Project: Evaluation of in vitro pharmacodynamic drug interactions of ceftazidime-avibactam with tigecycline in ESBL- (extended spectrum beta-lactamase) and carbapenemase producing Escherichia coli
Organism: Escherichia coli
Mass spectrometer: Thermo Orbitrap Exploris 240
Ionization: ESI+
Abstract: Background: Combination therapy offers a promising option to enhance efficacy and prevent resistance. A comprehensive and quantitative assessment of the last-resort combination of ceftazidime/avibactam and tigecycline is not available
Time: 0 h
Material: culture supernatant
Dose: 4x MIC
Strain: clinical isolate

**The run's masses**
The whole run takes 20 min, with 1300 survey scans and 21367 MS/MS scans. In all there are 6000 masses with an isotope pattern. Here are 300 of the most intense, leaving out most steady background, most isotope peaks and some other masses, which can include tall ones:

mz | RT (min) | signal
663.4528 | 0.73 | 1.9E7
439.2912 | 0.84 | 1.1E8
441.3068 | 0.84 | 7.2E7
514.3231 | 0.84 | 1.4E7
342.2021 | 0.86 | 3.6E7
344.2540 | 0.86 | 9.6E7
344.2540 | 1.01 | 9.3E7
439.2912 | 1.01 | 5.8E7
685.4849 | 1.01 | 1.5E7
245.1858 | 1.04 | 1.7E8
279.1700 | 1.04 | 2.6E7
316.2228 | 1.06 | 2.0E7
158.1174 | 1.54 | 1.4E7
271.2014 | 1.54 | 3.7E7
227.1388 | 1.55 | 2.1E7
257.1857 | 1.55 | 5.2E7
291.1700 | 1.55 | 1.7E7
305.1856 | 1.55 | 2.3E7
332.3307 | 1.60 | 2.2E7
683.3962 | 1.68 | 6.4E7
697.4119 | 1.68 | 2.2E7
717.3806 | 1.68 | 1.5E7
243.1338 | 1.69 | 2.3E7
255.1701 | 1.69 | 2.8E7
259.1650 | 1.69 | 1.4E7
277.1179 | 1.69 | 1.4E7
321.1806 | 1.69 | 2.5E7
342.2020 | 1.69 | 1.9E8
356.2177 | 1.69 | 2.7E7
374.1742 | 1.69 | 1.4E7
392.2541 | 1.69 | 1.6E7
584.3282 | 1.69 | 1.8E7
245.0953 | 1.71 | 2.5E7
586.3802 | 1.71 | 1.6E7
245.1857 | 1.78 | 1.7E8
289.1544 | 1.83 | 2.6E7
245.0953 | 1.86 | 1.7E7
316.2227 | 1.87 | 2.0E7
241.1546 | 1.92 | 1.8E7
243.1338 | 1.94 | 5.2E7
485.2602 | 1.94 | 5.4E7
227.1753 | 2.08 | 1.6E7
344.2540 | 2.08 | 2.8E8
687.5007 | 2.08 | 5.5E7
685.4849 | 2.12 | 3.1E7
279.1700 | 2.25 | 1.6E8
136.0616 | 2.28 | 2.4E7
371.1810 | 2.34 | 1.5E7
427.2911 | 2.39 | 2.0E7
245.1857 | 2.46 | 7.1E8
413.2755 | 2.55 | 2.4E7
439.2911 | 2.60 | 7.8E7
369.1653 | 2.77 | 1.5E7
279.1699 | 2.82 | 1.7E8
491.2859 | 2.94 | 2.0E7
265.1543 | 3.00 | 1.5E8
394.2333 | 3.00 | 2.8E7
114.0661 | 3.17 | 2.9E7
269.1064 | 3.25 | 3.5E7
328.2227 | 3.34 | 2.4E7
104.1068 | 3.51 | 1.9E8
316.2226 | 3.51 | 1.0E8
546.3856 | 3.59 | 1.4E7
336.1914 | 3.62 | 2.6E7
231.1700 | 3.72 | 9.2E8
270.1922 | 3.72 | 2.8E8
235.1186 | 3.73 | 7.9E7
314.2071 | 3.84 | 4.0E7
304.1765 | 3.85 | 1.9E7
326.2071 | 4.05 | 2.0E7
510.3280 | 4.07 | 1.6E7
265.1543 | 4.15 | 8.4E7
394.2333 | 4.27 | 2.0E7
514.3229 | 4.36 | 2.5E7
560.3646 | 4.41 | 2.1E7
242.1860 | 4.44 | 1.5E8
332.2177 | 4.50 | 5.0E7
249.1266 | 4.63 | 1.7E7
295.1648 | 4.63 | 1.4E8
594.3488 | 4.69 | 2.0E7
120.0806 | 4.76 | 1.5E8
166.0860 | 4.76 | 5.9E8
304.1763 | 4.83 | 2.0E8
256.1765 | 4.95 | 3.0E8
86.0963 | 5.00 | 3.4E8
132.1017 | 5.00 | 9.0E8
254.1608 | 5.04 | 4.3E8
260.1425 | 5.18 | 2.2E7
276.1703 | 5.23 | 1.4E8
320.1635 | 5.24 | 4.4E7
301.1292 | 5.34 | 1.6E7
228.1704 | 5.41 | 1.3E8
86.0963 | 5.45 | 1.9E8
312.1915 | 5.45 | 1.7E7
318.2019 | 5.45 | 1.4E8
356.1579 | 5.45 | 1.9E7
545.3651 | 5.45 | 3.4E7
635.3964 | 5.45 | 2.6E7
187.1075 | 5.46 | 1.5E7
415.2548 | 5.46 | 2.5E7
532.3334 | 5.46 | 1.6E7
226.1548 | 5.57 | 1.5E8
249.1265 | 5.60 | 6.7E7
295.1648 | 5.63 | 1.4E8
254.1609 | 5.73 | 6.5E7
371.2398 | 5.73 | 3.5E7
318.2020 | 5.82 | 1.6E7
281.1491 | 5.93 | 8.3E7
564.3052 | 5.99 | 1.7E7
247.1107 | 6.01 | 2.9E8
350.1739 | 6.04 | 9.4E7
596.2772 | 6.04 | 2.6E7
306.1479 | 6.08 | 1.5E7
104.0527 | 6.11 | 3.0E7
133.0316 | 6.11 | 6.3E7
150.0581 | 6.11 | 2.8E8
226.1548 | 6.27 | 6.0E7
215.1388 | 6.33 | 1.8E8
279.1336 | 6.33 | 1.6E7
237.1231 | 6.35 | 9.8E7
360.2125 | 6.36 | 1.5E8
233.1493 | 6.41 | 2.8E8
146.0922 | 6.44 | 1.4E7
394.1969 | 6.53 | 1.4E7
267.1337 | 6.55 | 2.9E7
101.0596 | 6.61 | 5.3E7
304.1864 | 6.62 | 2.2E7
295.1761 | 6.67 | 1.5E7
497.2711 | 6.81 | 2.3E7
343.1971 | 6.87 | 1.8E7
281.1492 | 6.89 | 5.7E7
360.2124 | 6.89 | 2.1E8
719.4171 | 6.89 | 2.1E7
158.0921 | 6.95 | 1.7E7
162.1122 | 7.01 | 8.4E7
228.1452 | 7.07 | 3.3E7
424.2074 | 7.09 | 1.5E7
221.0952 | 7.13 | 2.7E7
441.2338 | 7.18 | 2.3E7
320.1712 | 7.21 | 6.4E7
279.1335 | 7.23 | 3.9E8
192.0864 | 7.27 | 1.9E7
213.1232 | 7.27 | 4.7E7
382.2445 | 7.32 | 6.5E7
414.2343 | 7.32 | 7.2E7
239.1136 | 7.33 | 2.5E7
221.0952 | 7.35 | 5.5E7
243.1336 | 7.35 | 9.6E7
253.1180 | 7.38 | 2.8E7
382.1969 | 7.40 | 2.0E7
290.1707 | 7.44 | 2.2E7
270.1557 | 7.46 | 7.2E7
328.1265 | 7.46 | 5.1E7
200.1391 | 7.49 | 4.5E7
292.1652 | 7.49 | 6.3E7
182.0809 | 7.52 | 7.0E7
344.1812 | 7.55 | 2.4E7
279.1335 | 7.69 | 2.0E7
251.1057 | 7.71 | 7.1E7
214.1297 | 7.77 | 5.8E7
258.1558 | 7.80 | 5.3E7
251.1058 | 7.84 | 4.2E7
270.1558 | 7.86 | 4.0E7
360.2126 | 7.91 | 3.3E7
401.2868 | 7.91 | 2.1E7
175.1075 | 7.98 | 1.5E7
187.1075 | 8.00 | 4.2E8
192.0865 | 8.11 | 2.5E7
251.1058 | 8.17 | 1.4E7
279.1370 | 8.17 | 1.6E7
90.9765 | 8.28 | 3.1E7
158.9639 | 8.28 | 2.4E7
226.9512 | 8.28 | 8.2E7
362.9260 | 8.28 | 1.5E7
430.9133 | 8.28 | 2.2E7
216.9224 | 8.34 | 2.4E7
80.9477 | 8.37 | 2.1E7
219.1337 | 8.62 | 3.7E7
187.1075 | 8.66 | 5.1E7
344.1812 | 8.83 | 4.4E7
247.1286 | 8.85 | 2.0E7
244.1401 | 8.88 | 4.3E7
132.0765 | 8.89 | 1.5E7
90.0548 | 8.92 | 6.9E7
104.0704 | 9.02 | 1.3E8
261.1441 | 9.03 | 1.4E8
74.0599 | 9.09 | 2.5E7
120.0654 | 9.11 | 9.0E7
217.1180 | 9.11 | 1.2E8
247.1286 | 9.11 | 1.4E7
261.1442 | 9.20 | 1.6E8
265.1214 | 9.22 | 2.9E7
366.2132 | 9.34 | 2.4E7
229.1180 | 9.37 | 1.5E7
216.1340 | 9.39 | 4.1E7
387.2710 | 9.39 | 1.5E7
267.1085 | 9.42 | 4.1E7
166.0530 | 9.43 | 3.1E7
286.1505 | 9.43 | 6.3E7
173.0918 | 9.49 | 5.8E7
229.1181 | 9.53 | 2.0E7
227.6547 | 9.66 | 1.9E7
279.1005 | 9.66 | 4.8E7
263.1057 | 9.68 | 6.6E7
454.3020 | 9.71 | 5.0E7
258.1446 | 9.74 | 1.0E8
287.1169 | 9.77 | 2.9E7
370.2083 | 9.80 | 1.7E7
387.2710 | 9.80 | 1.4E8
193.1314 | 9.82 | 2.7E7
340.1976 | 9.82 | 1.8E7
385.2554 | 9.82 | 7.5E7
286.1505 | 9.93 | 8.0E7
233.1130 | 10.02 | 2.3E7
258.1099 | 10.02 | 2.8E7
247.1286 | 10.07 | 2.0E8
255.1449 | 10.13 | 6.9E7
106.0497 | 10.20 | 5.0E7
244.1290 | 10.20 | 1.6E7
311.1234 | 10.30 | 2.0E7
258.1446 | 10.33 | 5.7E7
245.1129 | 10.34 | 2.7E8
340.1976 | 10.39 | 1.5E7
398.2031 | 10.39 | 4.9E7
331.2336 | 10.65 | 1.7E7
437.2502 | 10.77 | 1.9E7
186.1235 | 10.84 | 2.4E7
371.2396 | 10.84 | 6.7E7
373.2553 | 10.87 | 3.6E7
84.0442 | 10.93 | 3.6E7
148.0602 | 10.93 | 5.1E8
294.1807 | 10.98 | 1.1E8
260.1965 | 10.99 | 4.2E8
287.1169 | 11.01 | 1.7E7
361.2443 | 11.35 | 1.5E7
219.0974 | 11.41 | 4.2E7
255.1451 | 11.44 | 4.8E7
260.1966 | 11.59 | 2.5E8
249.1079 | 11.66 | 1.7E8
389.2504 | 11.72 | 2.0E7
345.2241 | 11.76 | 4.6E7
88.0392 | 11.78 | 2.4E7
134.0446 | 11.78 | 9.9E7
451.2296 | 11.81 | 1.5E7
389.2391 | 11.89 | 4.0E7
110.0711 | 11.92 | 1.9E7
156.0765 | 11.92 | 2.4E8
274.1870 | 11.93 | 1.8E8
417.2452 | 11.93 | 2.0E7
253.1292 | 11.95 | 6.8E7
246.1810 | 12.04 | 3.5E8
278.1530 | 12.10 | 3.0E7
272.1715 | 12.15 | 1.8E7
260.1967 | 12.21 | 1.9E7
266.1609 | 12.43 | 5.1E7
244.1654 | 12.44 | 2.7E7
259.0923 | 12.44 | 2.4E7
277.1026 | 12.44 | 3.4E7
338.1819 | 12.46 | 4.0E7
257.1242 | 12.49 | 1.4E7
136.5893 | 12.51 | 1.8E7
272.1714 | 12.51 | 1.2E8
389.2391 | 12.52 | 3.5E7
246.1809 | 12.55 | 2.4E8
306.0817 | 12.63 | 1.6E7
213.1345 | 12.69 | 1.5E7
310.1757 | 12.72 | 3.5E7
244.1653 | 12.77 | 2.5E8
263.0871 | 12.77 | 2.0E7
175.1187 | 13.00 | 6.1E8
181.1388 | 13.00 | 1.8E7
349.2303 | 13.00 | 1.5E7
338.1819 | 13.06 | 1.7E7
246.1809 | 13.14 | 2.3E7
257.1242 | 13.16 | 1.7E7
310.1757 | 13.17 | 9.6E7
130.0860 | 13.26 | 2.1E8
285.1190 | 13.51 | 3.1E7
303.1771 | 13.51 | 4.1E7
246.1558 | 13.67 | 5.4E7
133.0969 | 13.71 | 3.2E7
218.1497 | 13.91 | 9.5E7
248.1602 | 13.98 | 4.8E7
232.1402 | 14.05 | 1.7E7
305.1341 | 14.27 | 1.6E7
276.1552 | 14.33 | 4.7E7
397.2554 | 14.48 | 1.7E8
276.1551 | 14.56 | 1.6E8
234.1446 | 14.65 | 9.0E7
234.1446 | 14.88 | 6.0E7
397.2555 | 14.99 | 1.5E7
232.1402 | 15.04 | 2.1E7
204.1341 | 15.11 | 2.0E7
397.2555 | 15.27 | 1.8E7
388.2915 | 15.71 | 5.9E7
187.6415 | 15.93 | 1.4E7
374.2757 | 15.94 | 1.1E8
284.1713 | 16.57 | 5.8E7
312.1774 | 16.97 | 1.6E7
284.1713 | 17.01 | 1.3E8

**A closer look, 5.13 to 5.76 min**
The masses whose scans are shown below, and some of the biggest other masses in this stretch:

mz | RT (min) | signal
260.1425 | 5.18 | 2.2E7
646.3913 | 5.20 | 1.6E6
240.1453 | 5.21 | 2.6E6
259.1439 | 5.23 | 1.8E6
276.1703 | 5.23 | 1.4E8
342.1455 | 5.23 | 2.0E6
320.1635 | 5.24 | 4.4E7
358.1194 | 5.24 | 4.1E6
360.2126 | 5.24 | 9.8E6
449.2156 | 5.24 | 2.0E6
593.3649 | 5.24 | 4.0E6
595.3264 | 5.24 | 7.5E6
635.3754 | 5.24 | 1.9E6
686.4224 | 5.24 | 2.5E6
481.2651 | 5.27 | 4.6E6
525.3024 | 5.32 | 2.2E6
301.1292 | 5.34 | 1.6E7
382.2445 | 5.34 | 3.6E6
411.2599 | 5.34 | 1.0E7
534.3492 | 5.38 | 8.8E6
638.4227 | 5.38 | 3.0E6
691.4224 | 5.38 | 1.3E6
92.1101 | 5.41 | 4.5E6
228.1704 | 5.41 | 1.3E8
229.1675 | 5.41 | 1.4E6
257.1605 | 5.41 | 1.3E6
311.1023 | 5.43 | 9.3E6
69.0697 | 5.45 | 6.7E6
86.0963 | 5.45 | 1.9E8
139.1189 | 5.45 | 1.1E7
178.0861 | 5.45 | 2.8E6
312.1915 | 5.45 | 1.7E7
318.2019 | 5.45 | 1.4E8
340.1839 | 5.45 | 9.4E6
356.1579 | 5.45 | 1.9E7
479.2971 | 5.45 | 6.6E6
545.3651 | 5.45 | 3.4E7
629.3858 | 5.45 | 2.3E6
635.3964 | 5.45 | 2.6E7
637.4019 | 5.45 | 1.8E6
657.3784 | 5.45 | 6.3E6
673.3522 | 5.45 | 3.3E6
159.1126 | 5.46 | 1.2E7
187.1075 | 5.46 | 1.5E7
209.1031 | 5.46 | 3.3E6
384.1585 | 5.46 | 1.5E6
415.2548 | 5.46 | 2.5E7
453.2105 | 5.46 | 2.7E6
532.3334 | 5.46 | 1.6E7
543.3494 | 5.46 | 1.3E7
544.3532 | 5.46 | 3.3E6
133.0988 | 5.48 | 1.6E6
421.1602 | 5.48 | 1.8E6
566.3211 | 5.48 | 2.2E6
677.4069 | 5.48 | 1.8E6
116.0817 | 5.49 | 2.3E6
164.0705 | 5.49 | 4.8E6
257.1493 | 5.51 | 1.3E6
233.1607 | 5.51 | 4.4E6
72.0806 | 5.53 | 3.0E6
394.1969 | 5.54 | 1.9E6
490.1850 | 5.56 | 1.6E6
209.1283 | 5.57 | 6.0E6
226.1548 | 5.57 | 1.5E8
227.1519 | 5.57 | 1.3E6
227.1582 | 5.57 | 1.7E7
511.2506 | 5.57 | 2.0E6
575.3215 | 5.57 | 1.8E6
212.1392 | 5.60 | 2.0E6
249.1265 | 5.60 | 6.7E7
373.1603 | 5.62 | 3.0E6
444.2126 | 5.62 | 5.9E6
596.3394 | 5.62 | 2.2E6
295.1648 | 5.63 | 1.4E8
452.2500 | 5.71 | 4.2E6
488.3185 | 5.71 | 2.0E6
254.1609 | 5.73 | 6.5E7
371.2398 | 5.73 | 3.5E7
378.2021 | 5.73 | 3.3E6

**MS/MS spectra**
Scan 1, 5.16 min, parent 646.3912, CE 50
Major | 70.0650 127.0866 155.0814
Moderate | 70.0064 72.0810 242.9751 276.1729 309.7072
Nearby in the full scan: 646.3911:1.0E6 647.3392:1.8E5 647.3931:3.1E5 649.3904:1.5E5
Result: The ion is C32H52N7O7+.
Peak formulas, by exact mass:
  70.0650: C4H8N+
  72.0810: C4H10N+
  127.0866: C6H11N2O+
  155.0814: C7H11N2O2+

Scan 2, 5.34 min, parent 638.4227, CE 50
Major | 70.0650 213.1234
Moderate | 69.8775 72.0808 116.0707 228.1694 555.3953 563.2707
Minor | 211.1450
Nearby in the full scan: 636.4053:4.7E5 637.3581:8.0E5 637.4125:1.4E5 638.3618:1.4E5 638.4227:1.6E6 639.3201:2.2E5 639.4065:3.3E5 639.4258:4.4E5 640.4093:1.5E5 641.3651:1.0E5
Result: C31H56N7O7+; most likely C31H55N7O7 as [M+H]+. No structure assigned.
Peak formulas, by exact mass:
  70.0650: C4H8N+
  72.0808: C4H10N+
  116.0707: C5H10NO2+
  213.1234: C10H17N2O3+

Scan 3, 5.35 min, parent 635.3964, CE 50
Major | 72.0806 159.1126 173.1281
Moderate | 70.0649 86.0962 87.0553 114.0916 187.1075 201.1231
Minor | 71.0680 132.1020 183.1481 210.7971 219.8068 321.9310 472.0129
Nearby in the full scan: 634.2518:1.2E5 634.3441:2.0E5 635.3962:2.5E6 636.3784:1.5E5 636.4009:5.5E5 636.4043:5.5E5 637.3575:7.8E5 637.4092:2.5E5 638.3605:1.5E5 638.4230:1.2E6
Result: C28H55N6O10+; most likely C14H27N3O5 as [2M+H]+. No structure assigned. This ion alone may not settle the call.
Peak formulas, by exact mass:
  70.0649: C4H8N+
  72.0806: C4H10N+
  86.0962: C5H12N+
  87.0553: C3H7N2O+
  114.0916: C6H12NO+
  159.1126: C7H15N2O2+
  173.1281: C8H17N2O2+
  183.1481: C10H19N2O+
  187.1075: C8H15N2O3+
  201.1231: C9H17N2O3+

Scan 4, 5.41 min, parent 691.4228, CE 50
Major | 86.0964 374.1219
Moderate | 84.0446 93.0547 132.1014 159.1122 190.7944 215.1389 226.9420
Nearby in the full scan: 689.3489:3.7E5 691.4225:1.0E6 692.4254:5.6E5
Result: By mass alone: 159.1122 C7H15N2O2+, 132.1014 C6H14NO2+, 93.0547 C3H9O3+, 86.0964 C5H12N+, 84.0446 C4H6NO+.

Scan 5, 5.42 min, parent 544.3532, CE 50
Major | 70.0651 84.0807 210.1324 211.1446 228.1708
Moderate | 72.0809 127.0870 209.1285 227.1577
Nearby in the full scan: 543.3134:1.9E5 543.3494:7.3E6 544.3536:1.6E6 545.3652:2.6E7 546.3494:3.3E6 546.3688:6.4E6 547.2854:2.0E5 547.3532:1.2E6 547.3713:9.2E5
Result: By mass alone: 84.0807 C5H10N+, 72.0809 C4H10N+, 70.0651 C4H8N+.

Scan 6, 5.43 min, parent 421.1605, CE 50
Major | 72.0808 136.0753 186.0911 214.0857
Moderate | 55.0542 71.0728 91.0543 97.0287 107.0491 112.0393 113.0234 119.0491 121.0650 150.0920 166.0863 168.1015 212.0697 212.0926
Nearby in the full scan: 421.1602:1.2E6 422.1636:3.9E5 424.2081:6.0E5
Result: By mass alone: 166.0863 C9H12NO2+, 136.0753 C8H10NO+, 121.0650 C8H9O+, 113.0234 C5H5O3+, 112.0393 C5H6NO2+, 107.0491 C7H7O+, 97.0287 C5H5O2+, 91.0543 C7H7+, 72.0808 C4H10N+, 55.0542 C4H7+.

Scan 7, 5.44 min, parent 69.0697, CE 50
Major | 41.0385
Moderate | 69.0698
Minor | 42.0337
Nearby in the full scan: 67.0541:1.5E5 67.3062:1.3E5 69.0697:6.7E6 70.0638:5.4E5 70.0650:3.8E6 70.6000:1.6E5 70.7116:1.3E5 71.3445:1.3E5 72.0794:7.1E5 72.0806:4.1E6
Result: Best ion formula, uncertain: C5H9+.
Structure candidates for C5H10O [M+H-H2O]+, most likely first:
  2-methyl-3-buten-2-ol, C=CC(C)(C)O: 0.11
  PRENOL, CC(C)=CCO: 0.04
  other: 0.85
Peak formulas, by exact mass:
  41.0385: C3H5+ loss of C2H4
  69.0698: precursor

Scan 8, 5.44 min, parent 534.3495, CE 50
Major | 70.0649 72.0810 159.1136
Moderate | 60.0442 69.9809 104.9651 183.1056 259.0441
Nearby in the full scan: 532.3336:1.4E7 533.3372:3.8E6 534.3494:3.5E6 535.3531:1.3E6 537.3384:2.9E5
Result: By mass alone: 72.0810 C4H10N+, 70.0649 C4H8N+, 60.0442 C2H6NO+.

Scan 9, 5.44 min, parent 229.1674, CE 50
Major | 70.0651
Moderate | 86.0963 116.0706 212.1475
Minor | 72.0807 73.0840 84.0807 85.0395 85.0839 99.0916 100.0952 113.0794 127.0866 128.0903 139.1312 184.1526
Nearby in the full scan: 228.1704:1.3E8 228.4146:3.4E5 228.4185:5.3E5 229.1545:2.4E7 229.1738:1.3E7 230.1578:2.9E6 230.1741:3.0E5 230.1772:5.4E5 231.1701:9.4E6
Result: By mass alone: 127.0866 C6H11N2O+, 116.0706 C5H10NO2+, 86.0963 C5H12N+, 84.0807 C5H10N+, 72.0807 C4H10N+, 70.0651 C4H8N+. The spectrum may be mixed.

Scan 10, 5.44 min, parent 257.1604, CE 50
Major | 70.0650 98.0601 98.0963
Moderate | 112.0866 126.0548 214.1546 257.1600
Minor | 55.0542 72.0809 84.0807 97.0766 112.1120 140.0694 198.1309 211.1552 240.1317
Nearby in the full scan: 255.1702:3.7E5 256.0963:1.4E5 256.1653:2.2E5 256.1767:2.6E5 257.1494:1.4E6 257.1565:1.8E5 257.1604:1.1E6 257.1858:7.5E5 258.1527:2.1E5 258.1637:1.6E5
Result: C11H21N4O3+; most likely C11H20N4O3 as [M+H]+. No structure assigned. The spectrum may be mixed.
Peak formulas, by exact mass:
  70.0650: C4H8N+
  72.0809: C4H10N+
  84.0807: C5H10N+
  98.0601: C5H8NO+
  98.0963: C6H12N+
  112.0866: C5H10N3+
  112.1120: C7H14N+
  126.0548: C6H8NO2+
  211.1552: C10H19N4O+ loss of CH2O2
  214.1546: C10H20N3O2+ loss of HNCO
  257.1600: precursor

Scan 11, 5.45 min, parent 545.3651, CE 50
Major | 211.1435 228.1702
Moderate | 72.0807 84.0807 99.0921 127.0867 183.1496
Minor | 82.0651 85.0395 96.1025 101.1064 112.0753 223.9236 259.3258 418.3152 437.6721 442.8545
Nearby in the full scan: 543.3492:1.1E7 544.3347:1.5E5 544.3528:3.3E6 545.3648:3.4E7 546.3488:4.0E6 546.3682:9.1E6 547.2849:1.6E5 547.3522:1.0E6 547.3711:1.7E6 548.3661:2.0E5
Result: By mass alone: 127.0867 C6H11N2O+, 112.0753 C6H10NO+, 85.0395 C3H5N2O+, 84.0807 C5H10N+, 82.0651 C5H8N+, 72.0807 C4H10N+. Formula candidates: C25H49N6O7+, score 0.15.

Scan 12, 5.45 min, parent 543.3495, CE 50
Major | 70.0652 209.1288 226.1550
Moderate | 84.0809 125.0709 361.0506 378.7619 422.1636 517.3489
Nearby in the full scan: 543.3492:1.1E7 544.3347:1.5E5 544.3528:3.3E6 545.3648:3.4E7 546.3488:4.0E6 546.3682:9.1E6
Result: By mass alone: 125.0709 C6H9N2O+, 84.0809 C5H10N+, 70.0652 C4H8N+. Formula candidates: C25H47N6O7+, score 0.15.

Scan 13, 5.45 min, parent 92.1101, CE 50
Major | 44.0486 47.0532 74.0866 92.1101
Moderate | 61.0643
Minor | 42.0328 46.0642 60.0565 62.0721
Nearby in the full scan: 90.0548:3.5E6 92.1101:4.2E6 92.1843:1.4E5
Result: Neutral losses: C2H7N to 47.0532.

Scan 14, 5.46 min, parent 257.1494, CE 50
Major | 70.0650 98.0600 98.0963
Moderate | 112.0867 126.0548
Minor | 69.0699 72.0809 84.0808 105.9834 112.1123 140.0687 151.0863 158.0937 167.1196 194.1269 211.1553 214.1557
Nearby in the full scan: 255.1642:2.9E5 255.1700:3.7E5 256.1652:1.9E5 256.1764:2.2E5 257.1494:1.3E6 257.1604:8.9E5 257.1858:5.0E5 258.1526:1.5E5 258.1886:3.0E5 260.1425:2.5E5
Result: C12H21N2O4+; most likely C12H20N2O4 as [M+H]+. No structure assigned. Likely class: Carboxylic acids and derivatives. The spectrum may be mixed.
Structure candidates for C12H20N2O4 [M+H]+, most likely first:
  CCC(C)C(NC(=O)C1CCCN1C=O)C(=O)O (in silico): 0.08
  CC(C)CC(NC(=O)C1CCCN1C=O)C(=O)O (in silico): 0.07
  other: 0.85
Peak formulas, by exact mass:
  69.0699: C5H9+
  70.0650: C4H8N+
  72.0809: C4H10N+
  84.0808: C5H10N+
  98.0600: C5H8NO+
  98.0963: C6H12N+
  112.1123: C7H14N+
  126.0548: C6H8NO2+

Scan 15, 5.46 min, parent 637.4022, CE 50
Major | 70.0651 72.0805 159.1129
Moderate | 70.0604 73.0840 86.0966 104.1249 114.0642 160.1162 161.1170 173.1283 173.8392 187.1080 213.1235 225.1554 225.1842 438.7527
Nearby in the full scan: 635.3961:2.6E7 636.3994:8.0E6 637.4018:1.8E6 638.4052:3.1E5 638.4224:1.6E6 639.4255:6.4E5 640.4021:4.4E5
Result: By mass alone: 173.1283 C8H17N2O2+, 161.1170 C8H17O3+, 159.1129 C7H15N2O2+, 86.0966 C5H12N+, 72.0805 C4H10N+, 70.0651 C4H8N+. Formula candidates: C30H53N8O7+, score 0.11.

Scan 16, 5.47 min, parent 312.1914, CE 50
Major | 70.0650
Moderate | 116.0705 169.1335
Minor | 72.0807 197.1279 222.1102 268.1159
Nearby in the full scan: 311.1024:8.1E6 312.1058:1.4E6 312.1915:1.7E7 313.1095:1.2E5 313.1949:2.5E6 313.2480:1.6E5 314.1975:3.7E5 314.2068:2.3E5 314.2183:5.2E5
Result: Tentatively Pro-Val-Pro, CC(C)C(NC(=O)C1CCCN1)C(=O)N1CCCC1C(=O)O or a related isomer (C15H25N3O4, [M+H]+). Likely class: Carboxylic acids and derivatives.
Peak formulas, by exact mass:
  70.0650: C4H8N+
  72.0807: C4H10N+
  116.0705: C5H10NO2+
  169.1335: C9H17N2O+

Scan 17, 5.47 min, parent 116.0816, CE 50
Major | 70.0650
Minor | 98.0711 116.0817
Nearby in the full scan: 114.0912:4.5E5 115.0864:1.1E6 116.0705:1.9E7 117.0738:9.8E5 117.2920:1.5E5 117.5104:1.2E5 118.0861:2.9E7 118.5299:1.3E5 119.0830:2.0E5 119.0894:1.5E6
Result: C4H10N3O+; most likely C4H9N3O as [M+H]+. No structure assigned. The spectrum may be mixed.

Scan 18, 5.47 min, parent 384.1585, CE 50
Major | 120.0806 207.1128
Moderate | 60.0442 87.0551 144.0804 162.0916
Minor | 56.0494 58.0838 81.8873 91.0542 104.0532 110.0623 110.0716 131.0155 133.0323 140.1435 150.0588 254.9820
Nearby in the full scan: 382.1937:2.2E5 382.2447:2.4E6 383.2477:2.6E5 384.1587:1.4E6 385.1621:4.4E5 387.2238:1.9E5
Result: Likely Ser-Phe-Met, CSCCC(NC(=O)C(Cc1ccccc1)NC(=O)C(N)CO)C(=O)O or a close isomer (C17H25N3O5S, [M+H]+).
Peak formulas, by exact mass:
  60.0442: C2H6NO+
  87.0551: C3H7N2O+
  91.0542: C7H7+
  104.0532: C4H10NS+
  110.0716: C5H8N3+
  120.0806: C8H10N+
  133.0323: C5H9O2S+
  140.1435: C9H18N+
  144.0804: C10H10N+
  150.0588: C5H12NO2S+
  162.0916: C10H12NO+
  207.1128: C11H15N2O2+

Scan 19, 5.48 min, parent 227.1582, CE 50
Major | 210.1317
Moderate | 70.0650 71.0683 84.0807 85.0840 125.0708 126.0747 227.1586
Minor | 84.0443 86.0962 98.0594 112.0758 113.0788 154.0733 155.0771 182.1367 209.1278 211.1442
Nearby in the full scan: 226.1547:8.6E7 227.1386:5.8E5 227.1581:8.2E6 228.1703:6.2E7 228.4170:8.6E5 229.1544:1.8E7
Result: The ion is C11H20N3O2+. The selected precursor is its M+1 isotope peak.

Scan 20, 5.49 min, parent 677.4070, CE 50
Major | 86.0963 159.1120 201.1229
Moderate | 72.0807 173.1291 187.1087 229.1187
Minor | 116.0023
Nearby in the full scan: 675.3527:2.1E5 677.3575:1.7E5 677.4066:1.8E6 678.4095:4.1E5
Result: By mass alone: 86.0963 C5H12N+, 72.0807 C4H10N+.

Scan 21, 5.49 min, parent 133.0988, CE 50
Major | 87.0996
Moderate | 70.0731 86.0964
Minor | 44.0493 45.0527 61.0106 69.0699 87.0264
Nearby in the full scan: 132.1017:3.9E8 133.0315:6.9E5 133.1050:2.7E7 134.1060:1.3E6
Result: By mass alone: 86.0964 C5H12N+, 44.0493 C2H6N+. The spectrum may be mixed.

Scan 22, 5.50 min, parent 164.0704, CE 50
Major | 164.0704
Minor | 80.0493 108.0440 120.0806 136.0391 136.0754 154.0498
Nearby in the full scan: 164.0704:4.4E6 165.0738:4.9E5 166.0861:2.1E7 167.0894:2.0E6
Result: The ion is C9H10NO2+.
Structure candidates for C9H9NO2 [M+H]+, most likely first:
  2-cyclopropylpyridine-4-carboxylic acid, O=C(O)c1ccnc(C2CC2)c1: 0.19
  other: 0.81
Peak formulas, by exact mass:
  80.0493: C5H6N+ loss of C4H4O2
  108.0440: C6H6NO+ loss of C3H4O
  120.0806: C8H10N+ loss of CO2
  136.0391: C7H6NO2+ loss of C2H4
  136.0754: C8H10NO+ loss of CO
  164.0704: precursor

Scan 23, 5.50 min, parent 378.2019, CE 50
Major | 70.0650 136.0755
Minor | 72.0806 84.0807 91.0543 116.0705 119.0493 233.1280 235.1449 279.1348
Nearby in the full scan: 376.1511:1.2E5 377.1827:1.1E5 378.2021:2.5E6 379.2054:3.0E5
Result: Tentatively Pro-Tyr-Val, CC(C)C(NC(=O)C(Cc1ccc(O)cc1)NC(=O)C1CCCN1)C(=O)O or a related isomer (C19H27N3O5, [M+H]+).
Structure candidates for C19H27N3O5 [M+H]+, most likely first:
  Pro-Tyr-Val, CC(C)C(NC(=O)C(Cc1ccc(O)cc1)NC(=O)C1CCCN1)C(=O)O: 0.20
  Val-Tyr-Pro, CC(C)C(N)C(=O)NC(Cc1ccc(O)cc1)C(=O)N1CCCC1C(=O)O: 0.07
  Tyr-Val-Pro, CC(C)C(NC(=O)C(N)Cc1ccc(O)cc1)C(=O)N1CCCC1C(=O)O: 0.06
  other: 0.67
Peak formulas, by exact mass:
  70.0650: C4H8N+
  72.0806: C4H10N+
  91.0543: C7H7+
  116.0705: C5H10NO2+
  119.0493: C8H7O+
  136.0755: C8H10NO+
  233.1280: C13H17N2O2+

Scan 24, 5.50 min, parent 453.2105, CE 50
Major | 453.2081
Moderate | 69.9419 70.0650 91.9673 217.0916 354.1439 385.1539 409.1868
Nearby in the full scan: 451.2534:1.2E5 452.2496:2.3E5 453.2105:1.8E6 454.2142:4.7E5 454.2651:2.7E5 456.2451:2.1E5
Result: The ion is C19H34KN4O6+. This ion alone may not settle the call.

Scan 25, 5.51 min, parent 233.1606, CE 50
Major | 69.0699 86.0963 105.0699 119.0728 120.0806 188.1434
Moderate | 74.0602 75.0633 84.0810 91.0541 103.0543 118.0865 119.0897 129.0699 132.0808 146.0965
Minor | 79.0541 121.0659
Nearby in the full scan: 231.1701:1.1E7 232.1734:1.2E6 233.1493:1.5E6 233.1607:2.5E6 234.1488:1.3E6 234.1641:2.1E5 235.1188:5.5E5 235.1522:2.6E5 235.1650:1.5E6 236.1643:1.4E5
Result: The ion is C9H21N4O3+. A better scan would help confirm this.
Peak formulas, by exact mass:
  69.0699: C5H9+
  74.0602: C3H8NO+
  79.0541: C6H7+
  84.0810: C5H10N+
  86.0963: C5H12N+
  91.0541: C7H7+
  118.0865: C5H12NO2+
  119.0728: C8H9N+•
  120.0806: C8H10N+

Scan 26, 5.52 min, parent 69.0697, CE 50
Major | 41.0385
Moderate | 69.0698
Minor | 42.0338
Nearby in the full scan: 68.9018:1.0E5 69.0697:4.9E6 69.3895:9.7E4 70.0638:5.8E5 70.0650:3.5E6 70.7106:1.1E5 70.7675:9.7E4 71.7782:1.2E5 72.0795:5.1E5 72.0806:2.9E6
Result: Best ion formula, uncertain: C5H9+.
Structure candidates for C5H10O [M+H-H2O]+, most likely first:
  2-methyl-3-buten-2-ol, C=CC(C)(C)O: 0.11
  PRENOL, CC(C)=CCO: 0.04
  other: 0.85
Peak formulas, by exact mass:
  41.0385: C3H5+ loss of C2H4
  69.0698: precursor

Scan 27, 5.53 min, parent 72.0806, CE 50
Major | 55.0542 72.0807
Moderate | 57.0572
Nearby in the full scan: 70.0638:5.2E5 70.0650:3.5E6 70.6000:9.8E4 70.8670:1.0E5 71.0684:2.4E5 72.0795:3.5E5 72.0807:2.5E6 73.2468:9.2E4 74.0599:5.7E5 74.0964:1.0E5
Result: The ion is C4H10N+. May be an in-source fragment.
Peak formulas, by exact mass:
  55.0542: C4H7+ loss of NH3
  72.0807: precursor

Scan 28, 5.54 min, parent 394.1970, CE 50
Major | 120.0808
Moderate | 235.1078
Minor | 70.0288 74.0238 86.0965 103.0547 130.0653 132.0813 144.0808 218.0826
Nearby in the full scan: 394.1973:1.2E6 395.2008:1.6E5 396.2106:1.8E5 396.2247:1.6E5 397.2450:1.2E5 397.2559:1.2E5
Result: C19H28N3O6+; most likely C19H27N3O6 as [M+H]+. No structure assigned.
Peak formulas, by exact mass:
  86.0965: C5H12N+
  103.0547: C8H7+
  120.0808: C8H10N+
  130.0653: C9H8N+
  235.1078: C12H15N2O3+

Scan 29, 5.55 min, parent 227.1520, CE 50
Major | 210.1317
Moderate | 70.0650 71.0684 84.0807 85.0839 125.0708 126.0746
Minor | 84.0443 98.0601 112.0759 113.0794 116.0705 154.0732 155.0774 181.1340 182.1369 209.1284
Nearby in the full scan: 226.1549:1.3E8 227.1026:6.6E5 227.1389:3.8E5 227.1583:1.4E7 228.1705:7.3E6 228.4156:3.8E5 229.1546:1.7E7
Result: By mass alone: 125.0708 C6H9N2O+, 84.0807 C5H10N+, 84.0443 C4H6NO+, 70.0650 C4H8N+. The spectrum may be mixed.

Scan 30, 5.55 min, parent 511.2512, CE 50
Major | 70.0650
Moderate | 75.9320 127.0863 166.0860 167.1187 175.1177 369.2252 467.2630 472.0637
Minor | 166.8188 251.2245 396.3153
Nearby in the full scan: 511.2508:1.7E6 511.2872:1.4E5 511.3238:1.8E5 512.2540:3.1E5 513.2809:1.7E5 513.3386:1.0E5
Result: C22H35N6O8+; most likely C22H34N6O8 as [M+H]+. No structure assigned. A better scan would help confirm this.
Structure candidates for C22H34N6O8 [M+H]+, most likely first:
  CC(NC(=O)C1CCCN1C(=O)CNC(=O)C1CC(O)CN1C(=O)C1CCCN1C(=O)CN)C(=O)O: 0.48
  other: 0.52
Peak formulas, by exact mass:
  70.0650: C4H8N+
  127.0863: C6H11N2O+
  166.0860: C9H12NO2+
  167.1187: C9H15N2O+

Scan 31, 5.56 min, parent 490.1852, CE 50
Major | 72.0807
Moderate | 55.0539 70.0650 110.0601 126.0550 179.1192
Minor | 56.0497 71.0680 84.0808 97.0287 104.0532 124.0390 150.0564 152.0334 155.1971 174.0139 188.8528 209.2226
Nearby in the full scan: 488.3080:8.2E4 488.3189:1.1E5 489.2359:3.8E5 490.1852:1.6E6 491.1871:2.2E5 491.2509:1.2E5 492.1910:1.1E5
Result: By mass alone: 126.0550 C6H8NO2+, 124.0390 C6H6NO2+, 110.0601 C6H8NO+, 97.0287 C5H5O2+, 84.0808 C5H10N+, 72.0807 C4H10N+, 70.0650 C4H8N+, 56.0497 C3H6N+, 55.0539 C4H7+.

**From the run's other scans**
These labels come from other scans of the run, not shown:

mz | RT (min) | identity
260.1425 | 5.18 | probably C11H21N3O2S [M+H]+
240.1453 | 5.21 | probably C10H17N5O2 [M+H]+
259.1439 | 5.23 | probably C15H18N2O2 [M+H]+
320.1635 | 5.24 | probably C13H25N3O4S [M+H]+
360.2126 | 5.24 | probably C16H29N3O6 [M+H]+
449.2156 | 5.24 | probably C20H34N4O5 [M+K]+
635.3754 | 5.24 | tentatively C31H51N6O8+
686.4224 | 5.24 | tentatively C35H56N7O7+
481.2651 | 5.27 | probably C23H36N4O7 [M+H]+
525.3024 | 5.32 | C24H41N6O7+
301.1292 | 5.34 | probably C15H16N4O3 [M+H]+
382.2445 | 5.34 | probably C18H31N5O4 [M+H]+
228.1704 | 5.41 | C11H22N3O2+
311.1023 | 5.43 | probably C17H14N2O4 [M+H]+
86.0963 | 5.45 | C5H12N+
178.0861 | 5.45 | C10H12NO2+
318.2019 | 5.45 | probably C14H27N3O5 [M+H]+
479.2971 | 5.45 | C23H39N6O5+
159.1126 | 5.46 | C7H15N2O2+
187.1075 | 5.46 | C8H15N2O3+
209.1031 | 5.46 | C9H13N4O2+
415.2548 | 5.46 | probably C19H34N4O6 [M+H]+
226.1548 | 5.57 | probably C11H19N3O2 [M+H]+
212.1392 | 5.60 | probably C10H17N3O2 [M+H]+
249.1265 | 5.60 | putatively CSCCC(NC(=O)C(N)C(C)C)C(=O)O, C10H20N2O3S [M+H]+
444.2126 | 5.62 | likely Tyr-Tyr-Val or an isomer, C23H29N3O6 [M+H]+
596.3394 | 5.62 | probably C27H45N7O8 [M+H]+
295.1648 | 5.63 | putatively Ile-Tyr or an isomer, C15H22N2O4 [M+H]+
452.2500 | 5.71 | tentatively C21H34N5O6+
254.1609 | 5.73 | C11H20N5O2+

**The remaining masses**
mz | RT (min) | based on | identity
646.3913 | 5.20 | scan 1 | C32H52N7O7+
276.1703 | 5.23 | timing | probably [M+NH4]+ of the molecule that gives 259.1439 (C15H18N2O2)
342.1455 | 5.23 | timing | probably [M+Na]+ of the molecule that gives 320.1635 (C13H25N3O4S)
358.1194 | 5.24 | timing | probably [M+K]+ of the molecule that gives 320.1635 (C13H25N3O4S)
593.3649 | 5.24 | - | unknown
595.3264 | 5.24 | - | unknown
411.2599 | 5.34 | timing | probably [M+H]+ of the molecule that gives 449.2156 (C20H34N4O5)
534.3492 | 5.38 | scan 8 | unknown
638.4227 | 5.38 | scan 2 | probably C31H55N7O7 [M+H]+
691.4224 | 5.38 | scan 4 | unknown
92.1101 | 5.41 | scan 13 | unknown
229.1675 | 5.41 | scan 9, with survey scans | probably an isotope peak of 228.1704
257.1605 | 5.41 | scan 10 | probably C11H20N4O3 [M+H]+ (the spectrum may be mixed)
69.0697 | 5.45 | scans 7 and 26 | tentatively C5H9+
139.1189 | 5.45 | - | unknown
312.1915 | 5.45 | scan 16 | tentatively Pro-Val-Pro or an isomer, C15H25N3O4 [M+H]+
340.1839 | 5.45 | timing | probably [M+Na]+ of the molecule that gives 318.2019 (C14H27N3O5)
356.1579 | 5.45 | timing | probably [M+K]+ of the molecule that gives 318.2019 (C14H27N3O5)
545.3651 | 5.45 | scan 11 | unknown
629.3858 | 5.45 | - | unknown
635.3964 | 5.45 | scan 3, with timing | probably [2M+H]+ of the molecule that gives 318.2019 (C14H27N3O5)
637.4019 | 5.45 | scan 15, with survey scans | probably an isotope peak of 635.3964
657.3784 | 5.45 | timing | probably [2M+Na]+ of the molecule that gives 318.2019 (C14H27N3O5)
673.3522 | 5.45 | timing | probably [2M+K]+ of the molecule that gives 318.2019 (C14H27N3O5)
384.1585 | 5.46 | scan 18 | likely Ser-Phe-Met or an isomer, C17H25N3O5S [M+H]+
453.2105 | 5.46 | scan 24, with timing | probably [M+K]+ of the molecule that gives 415.2548 (C19H34N4O6)
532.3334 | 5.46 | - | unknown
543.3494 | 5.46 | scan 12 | unknown
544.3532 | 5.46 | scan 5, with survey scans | probably an isotope peak of 543.3494
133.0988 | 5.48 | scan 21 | unknown
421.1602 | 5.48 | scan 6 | unknown
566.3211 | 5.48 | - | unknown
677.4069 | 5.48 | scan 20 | unknown
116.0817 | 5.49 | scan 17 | probably C4H9N3O [M+H]+ (the spectrum may be mixed)
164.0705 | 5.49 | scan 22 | C9H10NO2+
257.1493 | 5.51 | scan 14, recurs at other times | probably C12H20N2O4 [M+H]+ (the spectrum may be mixed) (perhaps background, or a peak's tail)
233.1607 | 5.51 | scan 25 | probably C9H21N4O3+
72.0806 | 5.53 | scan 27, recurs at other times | C4H10N+ (perhaps background, or a peak's tail)
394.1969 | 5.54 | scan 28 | probably C19H27N3O6 [M+H]+
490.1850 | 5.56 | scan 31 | unknown
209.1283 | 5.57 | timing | probably [M+H-NH3]+ of the molecule that gives 226.1548 (C11H19N3O2)
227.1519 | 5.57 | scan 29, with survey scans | probably an isotope peak of 226.1548
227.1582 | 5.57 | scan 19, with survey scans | probably an isotope peak of 226.1548
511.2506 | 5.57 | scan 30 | probably C22H34N6O8 [M+H]+
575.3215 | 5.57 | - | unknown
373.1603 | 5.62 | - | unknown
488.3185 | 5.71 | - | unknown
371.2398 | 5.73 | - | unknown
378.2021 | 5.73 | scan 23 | tentatively Pro-Tyr-Val or an isomer, C19H27N3O5 [M+H]+

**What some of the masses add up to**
- At 5.23 min, 2 masses probably come from one molecule, C15H18N2O2: 259.1439 [M+H]+ and 276.1703 [M+NH4]+.
- At 5.24 min, 3 masses probably come from one molecule, C13H25N3O4S: 320.1635 [M+H]+, 342.1455 [M+Na]+ and 358.1194 [M+K]+.
- At 5.24 min, 2 masses probably come from one molecule, C20H34N4O5: 449.2156 [M+K]+ and 411.2599 [M+H]+.
- At 5.45 min, 6 masses probably come from one molecule, C14H27N3O5: 318.2019 [M+H]+, 340.1839 [M+Na]+, 356.1579 [M+K]+, 635.3964 [2M+H]+, 657.3784 [2M+Na]+ and 673.3522 [2M+K]+.
- At 5.46 min, 2 masses probably come from one molecule, C19H34N4O6: 415.2548 [M+H]+ and 453.2105 [M+K]+.
- At 5.57 min, 2 masses probably come from one molecule, C11H19N3O2: 226.1548 [M+H]+ and 209.1283 [M+H-NH3]+.